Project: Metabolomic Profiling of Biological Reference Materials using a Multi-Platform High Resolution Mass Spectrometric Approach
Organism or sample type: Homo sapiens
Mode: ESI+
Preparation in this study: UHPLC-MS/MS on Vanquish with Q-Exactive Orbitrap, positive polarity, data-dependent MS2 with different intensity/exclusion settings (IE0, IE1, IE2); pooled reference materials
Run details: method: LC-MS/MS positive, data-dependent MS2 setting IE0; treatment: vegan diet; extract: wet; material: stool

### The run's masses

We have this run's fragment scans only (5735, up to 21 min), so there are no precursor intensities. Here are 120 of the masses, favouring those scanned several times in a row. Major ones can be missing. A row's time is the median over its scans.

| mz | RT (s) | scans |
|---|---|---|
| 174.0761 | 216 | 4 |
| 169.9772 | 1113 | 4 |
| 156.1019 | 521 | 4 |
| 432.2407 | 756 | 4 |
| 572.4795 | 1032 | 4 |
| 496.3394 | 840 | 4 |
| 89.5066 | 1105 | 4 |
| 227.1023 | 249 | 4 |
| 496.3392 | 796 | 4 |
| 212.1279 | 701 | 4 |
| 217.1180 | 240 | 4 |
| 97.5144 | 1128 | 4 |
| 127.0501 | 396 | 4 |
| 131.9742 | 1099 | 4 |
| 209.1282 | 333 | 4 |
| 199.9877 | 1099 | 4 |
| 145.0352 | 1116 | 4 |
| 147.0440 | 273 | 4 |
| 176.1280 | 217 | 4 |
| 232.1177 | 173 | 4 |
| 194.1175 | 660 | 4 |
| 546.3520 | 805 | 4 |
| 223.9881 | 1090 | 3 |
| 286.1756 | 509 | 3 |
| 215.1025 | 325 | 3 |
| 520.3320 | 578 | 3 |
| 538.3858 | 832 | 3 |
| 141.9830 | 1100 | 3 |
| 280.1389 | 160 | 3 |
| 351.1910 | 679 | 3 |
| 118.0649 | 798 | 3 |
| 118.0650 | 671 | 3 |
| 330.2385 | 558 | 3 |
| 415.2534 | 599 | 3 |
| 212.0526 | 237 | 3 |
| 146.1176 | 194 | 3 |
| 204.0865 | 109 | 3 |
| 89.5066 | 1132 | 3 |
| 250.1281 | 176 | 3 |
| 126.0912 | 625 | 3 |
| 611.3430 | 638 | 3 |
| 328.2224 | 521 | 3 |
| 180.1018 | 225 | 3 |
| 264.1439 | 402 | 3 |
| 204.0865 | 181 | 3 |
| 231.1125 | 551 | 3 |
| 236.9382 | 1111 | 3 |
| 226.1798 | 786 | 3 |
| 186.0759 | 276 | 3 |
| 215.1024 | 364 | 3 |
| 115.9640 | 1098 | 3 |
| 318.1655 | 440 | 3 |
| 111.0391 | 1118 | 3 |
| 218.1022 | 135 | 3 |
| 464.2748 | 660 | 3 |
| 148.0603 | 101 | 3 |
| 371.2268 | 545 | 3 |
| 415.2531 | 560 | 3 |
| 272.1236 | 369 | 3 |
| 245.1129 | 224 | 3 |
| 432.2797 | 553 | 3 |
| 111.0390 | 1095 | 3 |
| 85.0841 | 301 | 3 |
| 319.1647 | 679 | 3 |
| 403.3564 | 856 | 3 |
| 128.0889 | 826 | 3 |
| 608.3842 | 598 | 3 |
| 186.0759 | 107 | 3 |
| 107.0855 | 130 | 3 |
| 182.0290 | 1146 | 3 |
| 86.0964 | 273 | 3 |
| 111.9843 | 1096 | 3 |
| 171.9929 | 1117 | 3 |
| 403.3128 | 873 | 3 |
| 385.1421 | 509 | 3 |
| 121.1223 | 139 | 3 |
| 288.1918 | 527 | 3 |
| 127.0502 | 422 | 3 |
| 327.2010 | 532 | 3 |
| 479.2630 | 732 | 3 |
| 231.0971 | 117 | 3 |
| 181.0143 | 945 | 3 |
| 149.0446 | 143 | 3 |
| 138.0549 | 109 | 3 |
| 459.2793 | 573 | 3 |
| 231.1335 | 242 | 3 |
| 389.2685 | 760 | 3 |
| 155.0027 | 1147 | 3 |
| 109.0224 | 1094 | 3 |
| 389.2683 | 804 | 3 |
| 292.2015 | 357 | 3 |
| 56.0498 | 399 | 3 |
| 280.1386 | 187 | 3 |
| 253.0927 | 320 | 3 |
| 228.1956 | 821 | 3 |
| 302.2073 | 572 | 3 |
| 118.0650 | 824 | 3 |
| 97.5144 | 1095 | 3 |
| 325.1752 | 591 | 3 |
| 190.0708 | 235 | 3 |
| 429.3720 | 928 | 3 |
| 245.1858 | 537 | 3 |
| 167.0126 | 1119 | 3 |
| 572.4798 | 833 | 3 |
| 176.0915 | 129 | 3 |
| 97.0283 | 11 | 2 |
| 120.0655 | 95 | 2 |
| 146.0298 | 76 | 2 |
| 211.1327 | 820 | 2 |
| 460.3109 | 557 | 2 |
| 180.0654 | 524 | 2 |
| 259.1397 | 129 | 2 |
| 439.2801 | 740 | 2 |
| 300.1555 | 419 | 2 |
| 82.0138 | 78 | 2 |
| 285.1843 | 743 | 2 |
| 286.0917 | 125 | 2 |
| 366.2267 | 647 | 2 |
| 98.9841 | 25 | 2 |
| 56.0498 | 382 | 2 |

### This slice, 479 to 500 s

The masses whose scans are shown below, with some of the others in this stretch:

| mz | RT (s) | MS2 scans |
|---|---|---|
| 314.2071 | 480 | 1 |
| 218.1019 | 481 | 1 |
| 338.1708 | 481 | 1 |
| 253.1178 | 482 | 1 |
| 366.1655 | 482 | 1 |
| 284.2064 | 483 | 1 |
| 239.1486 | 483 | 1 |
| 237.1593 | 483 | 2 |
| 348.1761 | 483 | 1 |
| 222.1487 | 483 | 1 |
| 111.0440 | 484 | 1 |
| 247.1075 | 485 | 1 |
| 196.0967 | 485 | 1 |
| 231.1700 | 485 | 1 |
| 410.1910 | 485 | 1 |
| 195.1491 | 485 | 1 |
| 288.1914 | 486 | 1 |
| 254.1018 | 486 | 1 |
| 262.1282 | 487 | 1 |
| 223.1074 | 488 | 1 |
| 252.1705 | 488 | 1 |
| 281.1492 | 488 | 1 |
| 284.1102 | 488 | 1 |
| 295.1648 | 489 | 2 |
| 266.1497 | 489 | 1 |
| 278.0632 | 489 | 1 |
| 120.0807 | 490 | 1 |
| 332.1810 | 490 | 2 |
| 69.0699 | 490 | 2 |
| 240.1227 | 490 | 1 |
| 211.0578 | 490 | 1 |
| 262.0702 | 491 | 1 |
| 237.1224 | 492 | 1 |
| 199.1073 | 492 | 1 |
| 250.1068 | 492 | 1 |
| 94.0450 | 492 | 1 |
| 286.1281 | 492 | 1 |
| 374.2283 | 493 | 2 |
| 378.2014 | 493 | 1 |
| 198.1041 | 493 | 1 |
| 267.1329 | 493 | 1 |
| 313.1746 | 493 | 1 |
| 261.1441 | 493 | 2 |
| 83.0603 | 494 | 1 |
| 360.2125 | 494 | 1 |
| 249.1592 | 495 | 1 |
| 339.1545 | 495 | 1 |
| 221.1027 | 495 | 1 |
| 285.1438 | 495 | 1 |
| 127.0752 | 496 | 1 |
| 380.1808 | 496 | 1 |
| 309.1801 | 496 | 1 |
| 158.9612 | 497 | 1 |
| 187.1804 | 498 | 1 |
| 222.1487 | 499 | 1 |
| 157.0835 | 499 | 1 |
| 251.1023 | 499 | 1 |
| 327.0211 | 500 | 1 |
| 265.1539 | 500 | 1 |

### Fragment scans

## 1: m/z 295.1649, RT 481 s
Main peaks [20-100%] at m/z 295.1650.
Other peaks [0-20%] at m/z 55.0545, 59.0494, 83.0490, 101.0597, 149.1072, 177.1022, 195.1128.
Ion formula C15H23N2O4+; adduct and structure open.
Fragment ions:
m/z 295.1650 C15H23N2O4+ precursor
m/z 195.1128 C10H15N2O2+ (C5H8O2 lost)
m/z 177.1022 C10H13N2O+ (C5H10O3 lost)
m/z 149.1072 C9H13N2+ (C6H10O4 lost)
m/z 101.0597 C5H9O2+ (C10H14N2O2 lost)
m/z 83.0490 C5H7O+
m/z 59.0494 C3H7O+
m/z 55.0545 C4H7+

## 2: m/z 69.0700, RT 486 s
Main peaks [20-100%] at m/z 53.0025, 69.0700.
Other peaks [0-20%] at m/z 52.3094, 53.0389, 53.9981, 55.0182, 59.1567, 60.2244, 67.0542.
Ion formula probably C5H9+.

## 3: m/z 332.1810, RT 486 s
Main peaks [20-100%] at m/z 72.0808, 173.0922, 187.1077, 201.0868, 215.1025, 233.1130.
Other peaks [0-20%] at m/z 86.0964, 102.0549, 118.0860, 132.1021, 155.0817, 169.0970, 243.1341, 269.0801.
C14H26N3O6+; most likely C14H25N3O6 as [M+H]+. No structure assigned.
Fragment ions:
m/z 243.1341 C11H19N2O4+ (C3H7NO2 lost)
m/z 233.1130 C9H17N2O5+ (C5H9NO lost)
m/z 215.1025 C9H15N2O4+ (C5H11NO2 lost)
m/z 201.0868 C8H13N2O4+ (C6H13NO2 lost)
m/z 187.1077 C8H15N2O3+ (C6H11NO3 lost)
m/z 173.0922 C7H13N2O3+ (C7H13NO3 lost)
m/z 169.0970 C8H13N2O2+ (C6H13NO4 lost)
m/z 155.0817 C7H11N2O2+ (C7H15NO4 lost)
m/z 132.1021 C6H14NO2+
m/z 118.0860 C5H12NO2+
m/z 102.0549 C4H8NO2+
m/z 86.0964 C5H12N+
m/z 72.0808 C4H10N+

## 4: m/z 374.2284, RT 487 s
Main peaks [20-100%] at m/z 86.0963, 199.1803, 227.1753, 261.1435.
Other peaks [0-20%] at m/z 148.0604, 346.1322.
C17H32N3O6+; most likely C17H31N3O6 as [M+H]+. No structure assigned.
Fragment ions:
m/z 261.1435 C11H21N2O5+ (C6H11NO lost)
m/z 227.1753 C12H23N2O2+ (C5H9NO4 lost)
m/z 199.1803 C11H23N2O+ (C6H9NO5 lost)
m/z 148.0604 C5H10NO4+
m/z 86.0963 C5H12N+
Ranked candidates for C17H31N3O6 [M+H]+:
Ile-Ile-Glu, CCC(C)C(N)C(=O)NC(C(=O)NC(CCC(=O)O)C(=O)O)C(C)CC, p=0.06
Leu-Leu-Glu, CC(C)CC(N)C(=O)NC(CC(C)C)C(=O)NC(CCC(=O)O)C(=O)O, p=0.06
Ile-Leu-Glu, CCC(C)C(N)C(=O)NC(CC(C)C)C(=O)NC(CCC(=O)O)C(=O)O, p=0.05
none of these, p=0.83

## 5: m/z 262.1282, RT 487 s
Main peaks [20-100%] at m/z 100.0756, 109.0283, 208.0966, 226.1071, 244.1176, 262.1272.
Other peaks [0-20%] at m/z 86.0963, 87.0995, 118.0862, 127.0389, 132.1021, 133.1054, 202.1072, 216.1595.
C11H20NO6+; most likely C11H19NO6 as [M+H]+. No structure assigned.
Fragment ions:
m/z 262.1272 C11H20NO6+ precursor
m/z 244.1176 C11H18NO5+ (H2O lost)
m/z 226.1071 C11H16NO4+ (2 H2O lost)
m/z 208.0966 C11H14NO3+ (3 H2O lost)
m/z 202.1072 C9H16NO4+ (C2H4O2 lost)
m/z 132.1021 C6H14NO2+ (C5H6O4 lost)
m/z 127.0389 C6H7O3+ (C5H13NO3 lost)
m/z 118.0862 C5H12NO2+ (C6H8O4 lost)
m/z 109.0283 C6H5O2+
m/z 100.0756 C5H10NO+ (C6H10O5 lost)
m/z 86.0963 C5H12N+ (C6H8O6 lost)
Ranked candidates for C11H19NO6 [M+H]+:
CC(O)(CC(=O)O)CC(=O)NCCCCC(=O)O (in silico), p=0.14
none of these, p=0.86

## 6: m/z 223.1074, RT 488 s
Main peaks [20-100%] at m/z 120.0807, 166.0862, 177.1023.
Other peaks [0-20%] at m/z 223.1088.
[M+H]+ of C11H14N2O3: Glycyl-phenylalanine, NCC(=O)NC(Cc1ccccc1)C(=O)O, or an isomer much like it. Likely class: Carboxylic acids and derivatives.
Fragment ions:
m/z 223.1088 C11H15N2O3+ precursor
m/z 177.1023 C10H13N2O+ (CH2O2 lost)
m/z 166.0862 C9H12NO2+ (C2H3NO lost)
m/z 120.0807 C8H10N+ (C3H5NO3 lost)

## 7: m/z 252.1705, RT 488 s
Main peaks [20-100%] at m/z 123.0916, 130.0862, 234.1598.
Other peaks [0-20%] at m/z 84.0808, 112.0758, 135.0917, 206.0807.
Ion formula C13H22N3O2+; adduct and structure open.
Fragment ions:
m/z 234.1598 C13H20N3O+ (H2O lost)
m/z 135.0917 C8H11N2+ (C5H11NO2 lost)
m/z 130.0862 C6H12NO2+ (C7H10N2 lost)
m/z 123.0916 C7H11N2+ (C6H11NO2 lost)
m/z 112.0758 C6H10NO+ (C7H12N2O lost)
m/z 84.0808 C5H10N+ (C8H12N2O2 lost)

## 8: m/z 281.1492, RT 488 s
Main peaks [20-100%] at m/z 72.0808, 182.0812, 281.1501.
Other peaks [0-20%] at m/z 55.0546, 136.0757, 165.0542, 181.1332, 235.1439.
Level 2: Val-Tyr | C14H20N2O4 | [M+H]+ | CC(C)C(N)C(=O)NC(Cc1ccc(O)cc1)C(=O)O. (Organic acids and derivatives > Carboxylic acids and derivatives).
Fragment ions:
m/z 281.1501 C14H21N2O4+ precursor
m/z 235.1439 C13H19N2O2+ (CH2O2 lost)
m/z 182.0812 C9H12NO3+ (C5H9NO lost)
m/z 165.0542 C9H9O3+ (C5H12N2O lost)
m/z 136.0757 C8H10NO+ tyrosine immonium
m/z 72.0808 C4H10N+ valine immonium
m/z 55.0546 C4H7+

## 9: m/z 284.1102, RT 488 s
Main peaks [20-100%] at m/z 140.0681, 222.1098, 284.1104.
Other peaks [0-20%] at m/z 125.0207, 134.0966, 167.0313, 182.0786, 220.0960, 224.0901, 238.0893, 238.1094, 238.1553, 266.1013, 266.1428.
Appears at about the same time as scan 5, and the two masses fit one molecule, C11H19NO6, as [M+H]+ there and [M+Na]+ here. The ion is then C11H19NNaO6+.
Fragment ions:
m/z 284.1104 C11H19NNaO6+ precursor
m/z 224.0901 C9H15NNaO4+ (C2H4O2 lost)
m/z 222.1098 C10H17NNaO3+ (CH2O3 lost)
m/z 182.0786 C7H13NNaO3+ (C4H6O3 lost)
m/z 167.0313 C6H8NaO4+ (C5H11NO2 lost)
m/z 140.0681 C5H11NNaO2+ (C6H8O4 lost)
m/z 134.0966 C9H12N+
m/z 125.0207 C4H6NaO3+ (C7H13NO3 lost)

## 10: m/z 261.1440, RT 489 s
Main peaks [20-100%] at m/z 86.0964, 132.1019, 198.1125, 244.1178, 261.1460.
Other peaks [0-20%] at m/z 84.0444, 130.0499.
[M+H]+, C11H20N2O5, O=C(O)C(CC(C)C)N=C(O)CCC(N)C(=O)O, gamma-Glutamylleucine [level 2] A positional isomer or stereoisomer could give the same spectrum. Class: Organic acids and derivatives > Carboxylic acids and derivatives.
Fragment ions:
m/z 261.1460 C11H21N2O5+ precursor
m/z 244.1178 C11H18NO5+ (NH3 lost)
m/z 198.1125 C10H16NO3+ (CH5NO2 lost)
m/z 132.1019 C6H14NO2+ (C5H7NO3 lost)
m/z 130.0499 C5H8NO3+ (C6H13NO2 lost)
m/z 86.0964 C5H12N+ (C6H9NO5 lost)
m/z 84.0444 C4H6NO+ (C7H15NO4 lost)

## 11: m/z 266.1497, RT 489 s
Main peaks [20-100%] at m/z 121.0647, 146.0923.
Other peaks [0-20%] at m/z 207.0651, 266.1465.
Ion formula probably C13H20N3O3+.
Fragment ions:
m/z 146.0923 C5H12N3O2+ (C8H8O lost)
m/z 121.0647 C8H9O+ (C5H11N3O2 lost)

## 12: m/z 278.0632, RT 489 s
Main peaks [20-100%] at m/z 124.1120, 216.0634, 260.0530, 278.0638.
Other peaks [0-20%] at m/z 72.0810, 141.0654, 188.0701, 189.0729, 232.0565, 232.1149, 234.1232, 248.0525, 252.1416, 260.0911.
C11H13NNaO6+; most likely C11H13NO6 as [M+Na]+. No structure assigned.
Fragment ions:
m/z 278.0638 C11H13NNaO6+ precursor
m/z 260.0530 C11H11NNaO5+ (H2O lost)
m/z 248.0525 C10H11NNaO5+ (CH2O lost)
m/z 216.0634 C10H11NNaO3+ (CH2O3 lost)
m/z 72.0810 C4H10N+
Ranked candidates for C11H13NO6 [M+Na]+:
O=C(O)C(CO)N1C(=O)C2C3CCC(O3)C2C1=O, p=0.36
none of these, p=0.64

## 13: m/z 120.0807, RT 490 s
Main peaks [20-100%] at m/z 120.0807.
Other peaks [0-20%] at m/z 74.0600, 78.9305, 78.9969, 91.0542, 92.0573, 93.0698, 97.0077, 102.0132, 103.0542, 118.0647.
Ion formula C8H10N+; adduct and structure open. Possibly formed in the source.
Fragment ions:
m/z 120.0807 C8H10N+ precursor
m/z 103.0542 C8H7+ (NH3 lost)
m/z 93.0698 C7H9+ (HCN lost)
m/z 91.0542 C7H7+ (CH3N lost)

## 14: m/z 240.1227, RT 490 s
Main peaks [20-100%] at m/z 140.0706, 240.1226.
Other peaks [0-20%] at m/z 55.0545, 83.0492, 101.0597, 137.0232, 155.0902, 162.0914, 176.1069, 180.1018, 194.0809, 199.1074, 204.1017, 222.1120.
Ion formula probably C12H18NO4+.
Fragment ions:
m/z 240.1226 C12H18NO4+ precursor
m/z 222.1120 C12H16NO3+ (H2O lost)
m/z 204.1017 C12H14NO2+ (2 H2O lost)
m/z 194.0809 C10H12NO3+ (C2H6O lost)
m/z 180.1018 C10H14NO2+ (C2H4O2 lost)
m/z 176.1069 C11H14NO+ (CH2O2 + H2O lost)
m/z 162.0914 C10H12NO+ (C2H6O3 lost)
m/z 140.0706 C7H10NO2+ (C5H8O2 lost)
m/z 101.0597 C5H9O2+ (C7H9NO2 lost)
m/z 83.0492 C5H7O+ (C7H11NO3 lost)
m/z 55.0545 C4H7+ (C8H11NO4 lost)

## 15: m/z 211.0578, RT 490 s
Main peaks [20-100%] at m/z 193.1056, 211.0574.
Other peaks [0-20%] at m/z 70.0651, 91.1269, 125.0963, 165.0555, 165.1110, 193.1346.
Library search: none. No formula scored well.

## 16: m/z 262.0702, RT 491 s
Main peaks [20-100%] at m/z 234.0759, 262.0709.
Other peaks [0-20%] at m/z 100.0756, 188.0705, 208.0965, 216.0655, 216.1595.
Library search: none. Formula candidates: C13H12NO5+ 0.89. If right, neutral C13H11NO5, [M+H]+. Assuming C13H12NO5+: assigned ions: 234.0759 C12H12NO4+, 216.0655 C12H10NO3+, 188.0705 C11H10NO2+. Neutral losses: CO to 234.0759, C2H2O3 to 188.0705.

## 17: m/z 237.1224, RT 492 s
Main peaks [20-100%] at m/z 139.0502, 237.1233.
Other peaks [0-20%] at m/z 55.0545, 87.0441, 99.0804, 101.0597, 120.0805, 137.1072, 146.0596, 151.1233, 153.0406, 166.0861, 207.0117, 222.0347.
Ion formula probably C12H17N2O3+. A better scan would help confirm this.
Fragment ions:
m/z 237.1233 C12H17N2O3+ precursor
m/z 166.0861 C9H12NO2+ (C3H5NO lost)
m/z 151.1233 C9H15N2+ (C3H2O3 lost)
m/z 146.0596 C9H8NO+ (C3H9NO2 lost)
m/z 139.0502 C6H7N2O2+ (C6H10O lost)
m/z 137.1072 C8H13N2+ (C4H4O3 lost)
m/z 120.0805 C8H10N+ (C4H7NO3 lost)
m/z 101.0597 C5H9O2+ (C7H8N2O lost)
m/z 99.0804 C6H11O+ (C6H6N2O2 lost)
m/z 87.0441 C4H7O2+ (C8H10N2O lost)
m/z 55.0545 C4H7+ (C8H10N2O3 lost)

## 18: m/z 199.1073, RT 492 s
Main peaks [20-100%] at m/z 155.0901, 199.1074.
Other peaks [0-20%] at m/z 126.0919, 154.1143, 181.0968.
Ion formula C9H15N2O3+; adduct and structure open. A better scan would help confirm this. Some main peaks are unassigned, so the spectrum may be mixed.

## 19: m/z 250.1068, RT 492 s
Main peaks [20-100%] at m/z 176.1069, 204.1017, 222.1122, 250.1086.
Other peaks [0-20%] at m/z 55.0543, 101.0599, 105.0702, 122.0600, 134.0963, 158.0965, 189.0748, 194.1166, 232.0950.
Ion formula C13H16NO4+; adduct and structure open.
Fragment ions:
m/z 250.1086 C13H16NO4+ precursor
m/z 222.1122 C12H16NO3+ (CO lost)
m/z 204.1017 C12H14NO2+ (CH2O2 lost)
m/z 176.1069 C11H14NO+ (C2H2O3 lost)
m/z 158.0965 C11H12N+ (C2H4O4 lost)
m/z 134.0963 C9H12N+ (C4H4O4 lost)
m/z 122.0600 C7H8NO+ (C6H8O3 lost)
m/z 101.0599 C5H9O2+ (C8H7NO2 lost)

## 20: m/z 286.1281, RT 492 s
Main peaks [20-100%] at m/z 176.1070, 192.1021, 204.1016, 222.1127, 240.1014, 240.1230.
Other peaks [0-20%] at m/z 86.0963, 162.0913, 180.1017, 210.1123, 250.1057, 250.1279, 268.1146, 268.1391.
C13H20NO6+; most likely C13H19NO6 as [M+H]+. No structure assigned.
Fragment ions:
m/z 240.1230 C12H18NO4+ (CH2O2 lost)
m/z 222.1127 C12H16NO3+ (CH2O2 + H2O lost)
m/z 210.1123 C11H16NO3+ (C2H4O3 lost)
m/z 204.1016 C12H14NO2+
m/z 192.1021 C11H14NO2+ (C2H6O4 lost)
m/z 180.1017 C10H14NO2+ (C3H6O4 lost)
m/z 176.1070 C11H14NO+ (C2H6O5 lost)
m/z 162.0913 C10H12NO+ (C3H8O5 lost)
m/z 86.0963 C5H12N+

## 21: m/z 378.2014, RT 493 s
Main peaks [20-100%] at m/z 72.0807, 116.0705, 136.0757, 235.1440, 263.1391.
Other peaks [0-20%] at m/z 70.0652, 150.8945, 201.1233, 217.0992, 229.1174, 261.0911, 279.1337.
C19H28N3O5+; most likely C19H27N3O5 as [M+H]+. No structure assigned. Likely class: Carboxylic acids and derivatives.
Fragment ions:
m/z 279.1337 C14H19N2O4+ (C5H9NO lost)
m/z 263.1391 C14H19N2O3+ (C5H9NO2 lost)
m/z 235.1440 C13H19N2O2+ (C6H9NO3 lost)
m/z 229.1174 C10H17N2O4+ (C9H11NO lost)
m/z 201.1233 C9H17N2O3+ (C10H11NO2 lost)
m/z 136.0757 C8H10NO+
m/z 116.0705 C5H10NO2+
m/z 72.0807 C4H10N+
m/z 70.0652 C4H8N+
Ranked candidates for C19H27N3O5 [M+H]+:
Val-Tyr-Pro, CC(C)C(N)C(=O)NC(Cc1ccc(O)cc1)C(=O)N1CCCC1C(=O)O, p=0.27
Tyr-Val-Pro, CC(C)C(NC(=O)C(N)Cc1ccc(O)cc1)C(=O)N1CCCC1C(=O)O, p=0.20
none of these, p=0.53

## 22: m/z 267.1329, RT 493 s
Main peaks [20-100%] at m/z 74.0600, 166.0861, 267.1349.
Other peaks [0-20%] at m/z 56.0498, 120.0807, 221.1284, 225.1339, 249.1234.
[M+H]+, C13H18N2O4, CC(O)C(N)C(=O)NC(Cc1ccccc1)C(=O)O, H-Thr-Phe-OH [level 2]. (Organic acids and derivatives > Carboxylic acids and derivatives).
Fragment ions:
m/z 267.1349 C13H19N2O4+ precursor
m/z 249.1234 C13H17N2O3+ (H2O lost)
m/z 221.1284 C12H17N2O2+ (CH2O2 lost)
m/z 166.0861 C9H12NO2+ (C4H7NO2 lost)
m/z 120.0807 C8H10N+ phenylalanine immonium
m/z 74.0600 C3H8NO+ (C10H11NO3 lost)
m/z 56.0498 C3H6N+

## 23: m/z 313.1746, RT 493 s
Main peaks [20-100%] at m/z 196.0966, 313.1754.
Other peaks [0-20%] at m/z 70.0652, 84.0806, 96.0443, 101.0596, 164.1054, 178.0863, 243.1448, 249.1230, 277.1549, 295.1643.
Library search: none. Formula candidates: C15H25N2O5+ 0.78. If right, neutral C15H24N2O5, [M+H]+. Assuming C15H25N2O5+: peaks explained: 295.1643 C15H23N2O4+, 249.1230 C13H17N2O3+, 196.0966 C10H14NO3+, 178.0863 C10H12NO2+, 101.0596 C5H9O2+, 96.0443 C5H6NO+. Neutral losses: H2O to 295.1643.

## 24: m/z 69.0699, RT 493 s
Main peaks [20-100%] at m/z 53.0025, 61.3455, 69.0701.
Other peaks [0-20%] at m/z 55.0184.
Ion formula C5H9+; adduct and structure open. Possibly formed in the source.

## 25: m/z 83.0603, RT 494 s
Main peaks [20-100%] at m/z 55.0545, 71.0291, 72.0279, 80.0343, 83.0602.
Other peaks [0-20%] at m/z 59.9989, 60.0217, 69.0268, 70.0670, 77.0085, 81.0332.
C4H7N2+; most likely C4H6N2 as [M+H]+. No structure assigned. Some main peaks are unassigned, so the spectrum may be mixed.

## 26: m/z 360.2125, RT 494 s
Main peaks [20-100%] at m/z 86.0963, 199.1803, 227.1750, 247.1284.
C16H30N3O6+; most likely C16H29N3O6 as [M+H]+. No structure assigned.
Fragment ions:
m/z 247.1284 C10H19N2O5+ (C6H11NO lost)
m/z 227.1750 C12H23N2O2+ (C4H7NO4 lost)
m/z 199.1803 C11H23N2O+ (C5H7NO5 lost)
m/z 86.0963 C5H12N+
Ranked candidates for C16H29N3O6 [M+H]+:
Ile-Ile-Asp, CCC(C)C(N)C(=O)NC(C(=O)NC(CC(=O)O)C(=O)O)C(C)CC, p=0.11
Ile-Leu-Asp, CCC(C)C(N)C(=O)NC(CC(C)C)C(=O)NC(CC(=O)O)C(=O)O, p=0.09
Leu-Ile-Asp, CCC(C)C(NC(=O)C(N)CC(C)C)C(=O)NC(CC(=O)O)C(=O)O, p=0.08
Leu-Leu-Asp, CC(C)CC(N)C(=O)NC(CC(C)C)C(=O)NC(CC(=O)O)C(=O)O, p=0.06
none of these, p=0.66

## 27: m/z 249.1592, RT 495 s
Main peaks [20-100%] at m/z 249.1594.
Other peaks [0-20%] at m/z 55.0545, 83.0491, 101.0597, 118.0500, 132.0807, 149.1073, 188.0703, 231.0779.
Ion formula probably C14H21N2O2+. A better scan would help confirm this.
Fragment ions:
m/z 249.1594 C14H21N2O2+ precursor
m/z 149.1073 C9H13N2+ (C5H8O2 lost)
m/z 132.0807 C9H10N+ (C5H11NO2 lost)
m/z 101.0597 C5H9O2+ (C9H12N2 lost)
m/z 83.0491 C5H7O+ (C9H14N2O lost)
m/z 55.0545 C4H7+ (C10H14N2O2 lost)

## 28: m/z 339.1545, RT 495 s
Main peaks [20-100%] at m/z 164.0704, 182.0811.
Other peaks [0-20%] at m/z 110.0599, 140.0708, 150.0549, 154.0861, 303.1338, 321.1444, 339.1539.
Ion formula C16H23N2O6+; adduct and structure open.
Fragment ions:
m/z 339.1539 C16H23N2O6+ precursor
m/z 321.1444 C16H21N2O5+ (H2O lost)
m/z 303.1338 C16H19N2O4+ (2 H2O lost)
m/z 182.0811 C9H12NO3+ (C7H11NO3 lost)
m/z 164.0704 C9H10NO2+ (C7H13NO4 lost)
m/z 154.0861 C8H12NO2+ (C8H11NO4 lost)
m/z 150.0549 C8H8NO2+ (C8H15NO4 lost)
m/z 140.0708 C7H10NO2+ (C9H13NO4 lost)
m/z 110.0599 C6H8NO+

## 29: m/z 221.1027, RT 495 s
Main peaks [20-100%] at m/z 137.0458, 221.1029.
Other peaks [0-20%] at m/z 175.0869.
Ion formula probably C10H13N4O2+.
Fragment ions:
m/z 221.1029 C10H13N4O2+ precursor
m/z 137.0458 C5H5N4O+ (C5H8O lost)
Ranked candidates for C10H12N4O2 [M+H]+:
7-(4-oxopentan-2-yl)-1H-purin-6-one, CC(=O)CC(C)n1cnc2nc[nH]c(=O)c21, p=0.08
9-(4-oxopentan-2-yl)-1H-purin-6-one, CC(=O)CC(C)n1cnc2c(=O)[nH]cnc21, p=0.05
none of these, p=0.87

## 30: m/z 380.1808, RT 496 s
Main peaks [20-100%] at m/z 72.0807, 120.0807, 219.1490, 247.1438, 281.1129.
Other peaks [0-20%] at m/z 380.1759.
Tentatively Val-Phe-Asp, CC(C)C(N)C(=O)NC(Cc1ccccc1)C(=O)NC(CC(=O)O)C(=O)O or a related isomer (C18H25N3O6, [M+H]+). Likely class: Polypeptides.
Fragment ions:
m/z 281.1129 C13H17N2O5+ (C5H9NO lost)
m/z 247.1438 C14H19N2O2+ (C4H7NO4 lost)
m/z 219.1490 C13H19N2O+ (C5H7NO5 lost)
m/z 120.0807 C8H10N+
m/z 72.0807 C4H10N+

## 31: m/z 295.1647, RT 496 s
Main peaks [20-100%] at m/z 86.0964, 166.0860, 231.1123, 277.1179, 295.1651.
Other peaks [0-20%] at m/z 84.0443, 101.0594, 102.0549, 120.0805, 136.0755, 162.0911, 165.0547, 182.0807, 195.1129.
Tentatively H-Leu-Tyr-OH, CC(C)CC(N)C(=O)NC(Cc1ccc(O)cc1)C(=O)O or a related isomer (C15H22N2O4, [M+H]+). Likely class: Carboxylic acids and derivatives.
Fragment ions:
m/z 295.1651 C15H23N2O4+ precursor
m/z 231.1123 C13H15N2O2+
m/z 195.1129 C10H15N2O2+ (C5H8O2 lost)
m/z 182.0807 C9H12NO3+ (C6H11NO lost)
m/z 166.0860 C9H12NO2+ (C6H11NO2 lost)
m/z 165.0547 C9H9O3+ (C6H14N2O lost)
m/z 162.0911 C10H12NO+ (C5H11NO3 lost)
m/z 136.0755 C8H10NO+ (C7H13NO3 lost)
m/z 120.0805 C8H10N+ (C7H13NO4 lost)
m/z 102.0549 C4H8NO2+ (C11H15NO2 lost)
m/z 101.0594 C5H9O2+ (C10H14N2O2 lost)
m/z 86.0964 C5H12N+
m/z 84.0443 C4H6NO+

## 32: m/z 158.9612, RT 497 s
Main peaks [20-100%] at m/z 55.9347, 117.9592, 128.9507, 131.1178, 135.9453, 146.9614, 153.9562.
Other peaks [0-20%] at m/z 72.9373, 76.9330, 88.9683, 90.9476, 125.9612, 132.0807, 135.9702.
Reads as inorganic or metal-containing ion.

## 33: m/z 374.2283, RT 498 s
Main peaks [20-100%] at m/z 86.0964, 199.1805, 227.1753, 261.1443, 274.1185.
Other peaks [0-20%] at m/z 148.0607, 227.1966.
C17H32N3O6+; most likely C17H31N3O6 as [M+H]+. No structure assigned.
Fragment ions:
m/z 261.1443 C11H21N2O5+ (C6H11NO lost)
m/z 227.1753 C12H23N2O2+ (C5H9NO4 lost)
m/z 199.1805 C11H23N2O+ (C6H9NO5 lost)
m/z 148.0607 C5H10NO4+
m/z 86.0964 C5H12N+
Ranked candidates for C17H31N3O6 [M+H]+:
Ile-Ile-Glu, CCC(C)C(N)C(=O)NC(C(=O)NC(CCC(=O)O)C(=O)O)C(C)CC, p=0.06
Leu-Leu-Glu, CC(C)CC(N)C(=O)NC(CC(C)C)C(=O)NC(CCC(=O)O)C(=O)O, p=0.06
Ile-Leu-Glu, CCC(C)C(N)C(=O)NC(CC(C)C)C(=O)NC(CCC(=O)O)C(=O)O, p=0.05
none of these, p=0.83

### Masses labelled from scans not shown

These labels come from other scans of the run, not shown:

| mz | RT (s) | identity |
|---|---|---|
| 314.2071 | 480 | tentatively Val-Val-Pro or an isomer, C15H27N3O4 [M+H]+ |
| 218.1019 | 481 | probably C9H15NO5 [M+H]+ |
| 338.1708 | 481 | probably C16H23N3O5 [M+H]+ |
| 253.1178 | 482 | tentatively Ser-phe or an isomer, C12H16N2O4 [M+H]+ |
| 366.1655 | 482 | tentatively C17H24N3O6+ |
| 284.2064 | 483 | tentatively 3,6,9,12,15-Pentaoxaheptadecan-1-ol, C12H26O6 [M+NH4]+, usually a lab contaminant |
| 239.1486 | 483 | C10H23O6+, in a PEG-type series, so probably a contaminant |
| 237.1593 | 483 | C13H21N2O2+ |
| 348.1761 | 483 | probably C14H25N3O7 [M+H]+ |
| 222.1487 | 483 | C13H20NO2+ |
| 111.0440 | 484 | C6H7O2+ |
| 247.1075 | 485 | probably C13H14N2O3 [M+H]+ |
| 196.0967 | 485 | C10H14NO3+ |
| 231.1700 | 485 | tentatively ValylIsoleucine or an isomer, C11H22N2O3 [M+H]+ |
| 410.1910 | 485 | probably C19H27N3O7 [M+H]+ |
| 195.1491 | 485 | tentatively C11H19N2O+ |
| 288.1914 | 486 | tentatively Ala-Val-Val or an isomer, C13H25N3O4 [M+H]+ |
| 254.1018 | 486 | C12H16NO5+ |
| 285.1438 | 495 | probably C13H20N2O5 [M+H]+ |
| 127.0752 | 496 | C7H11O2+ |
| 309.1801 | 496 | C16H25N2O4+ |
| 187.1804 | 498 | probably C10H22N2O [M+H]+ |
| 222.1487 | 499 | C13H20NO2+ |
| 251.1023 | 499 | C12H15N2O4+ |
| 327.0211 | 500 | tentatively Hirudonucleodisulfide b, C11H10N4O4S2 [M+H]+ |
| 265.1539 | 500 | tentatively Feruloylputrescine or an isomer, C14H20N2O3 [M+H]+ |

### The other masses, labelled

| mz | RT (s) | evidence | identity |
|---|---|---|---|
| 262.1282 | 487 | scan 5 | probably C11H19NO6 [M+H]+ |
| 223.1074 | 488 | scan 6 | Glycyl-phenylalanine or an isomer, C11H14N2O3 [M+H]+ |
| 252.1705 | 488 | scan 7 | C13H22N3O2+ |
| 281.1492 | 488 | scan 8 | putatively Val-Tyr, C14H20N2O4 [M+H]+ |
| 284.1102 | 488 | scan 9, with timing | probably [M+Na]+ of the molecule that gives 262.1282 (C11H19NO6) |
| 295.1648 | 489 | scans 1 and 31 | tentatively H-Leu-Tyr-OH or an isomer, C15H22N2O4 [M+H]+ |
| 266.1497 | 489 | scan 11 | tentatively C13H20N3O3+ |
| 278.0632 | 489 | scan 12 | probably C11H13NO6 [M+Na]+ |
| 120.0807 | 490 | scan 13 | C8H10N+ |
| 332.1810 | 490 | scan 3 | probably C14H25N3O6 [M+H]+ |
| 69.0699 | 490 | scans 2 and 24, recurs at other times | tentatively C5H9+ (perhaps background, or a peak's tail) |
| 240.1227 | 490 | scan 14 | tentatively C12H18NO4+ |
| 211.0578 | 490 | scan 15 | not assigned |
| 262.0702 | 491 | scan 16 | not assigned |
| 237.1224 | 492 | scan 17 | tentatively C12H17N2O3+ |
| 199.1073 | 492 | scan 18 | probably C9H15N2O3+ (the spectrum may be mixed) |
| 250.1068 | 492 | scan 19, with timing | probably [M+H-2H2O]+ of the molecule that gives 286.1281 (C13H19NO6) |
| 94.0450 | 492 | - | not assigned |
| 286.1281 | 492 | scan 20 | probably C13H19NO6 [M+H]+ |
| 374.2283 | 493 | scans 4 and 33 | probably C17H31N3O6 [M+H]+ |
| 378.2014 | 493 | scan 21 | probably C19H27N3O5 [M+H]+ |
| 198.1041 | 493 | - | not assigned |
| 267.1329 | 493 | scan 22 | putatively H-Thr-Phe-OH, C13H18N2O4 [M+H]+ |
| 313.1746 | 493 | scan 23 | not assigned |
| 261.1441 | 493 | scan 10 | putatively gamma-Glutamylleucine or an isomer, C11H20N2O5 [M+H]+ |
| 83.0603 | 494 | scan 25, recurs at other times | probably C4H6N2 [M+H]+ (the spectrum may be mixed) (perhaps background, or a peak's tail) |
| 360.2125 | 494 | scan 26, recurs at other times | probably C16H29N3O6 [M+H]+ (perhaps background, or a peak's tail) |
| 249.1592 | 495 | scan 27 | tentatively C14H21N2O2+ |
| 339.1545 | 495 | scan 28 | C16H23N2O6+ |
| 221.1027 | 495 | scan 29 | tentatively C10H13N4O2+ |
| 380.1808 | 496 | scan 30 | tentatively Val-Phe-Asp or an isomer, C18H25N3O6 [M+H]+ |
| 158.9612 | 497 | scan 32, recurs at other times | probably an inorganic or metal-containing ion (perhaps background, or a peak's tail) |
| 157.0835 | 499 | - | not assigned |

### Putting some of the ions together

- At 487 s, 2 masses probably come from one molecule, C11H19NO6: 262.1282 [M+H]+ and 284.1102 [M+Na]+.
- At 492 s, 2 masses probably come from one molecule, C13H19NO6: 286.1281 [M+H]+ and 250.1068 [M+H-2H2O]+.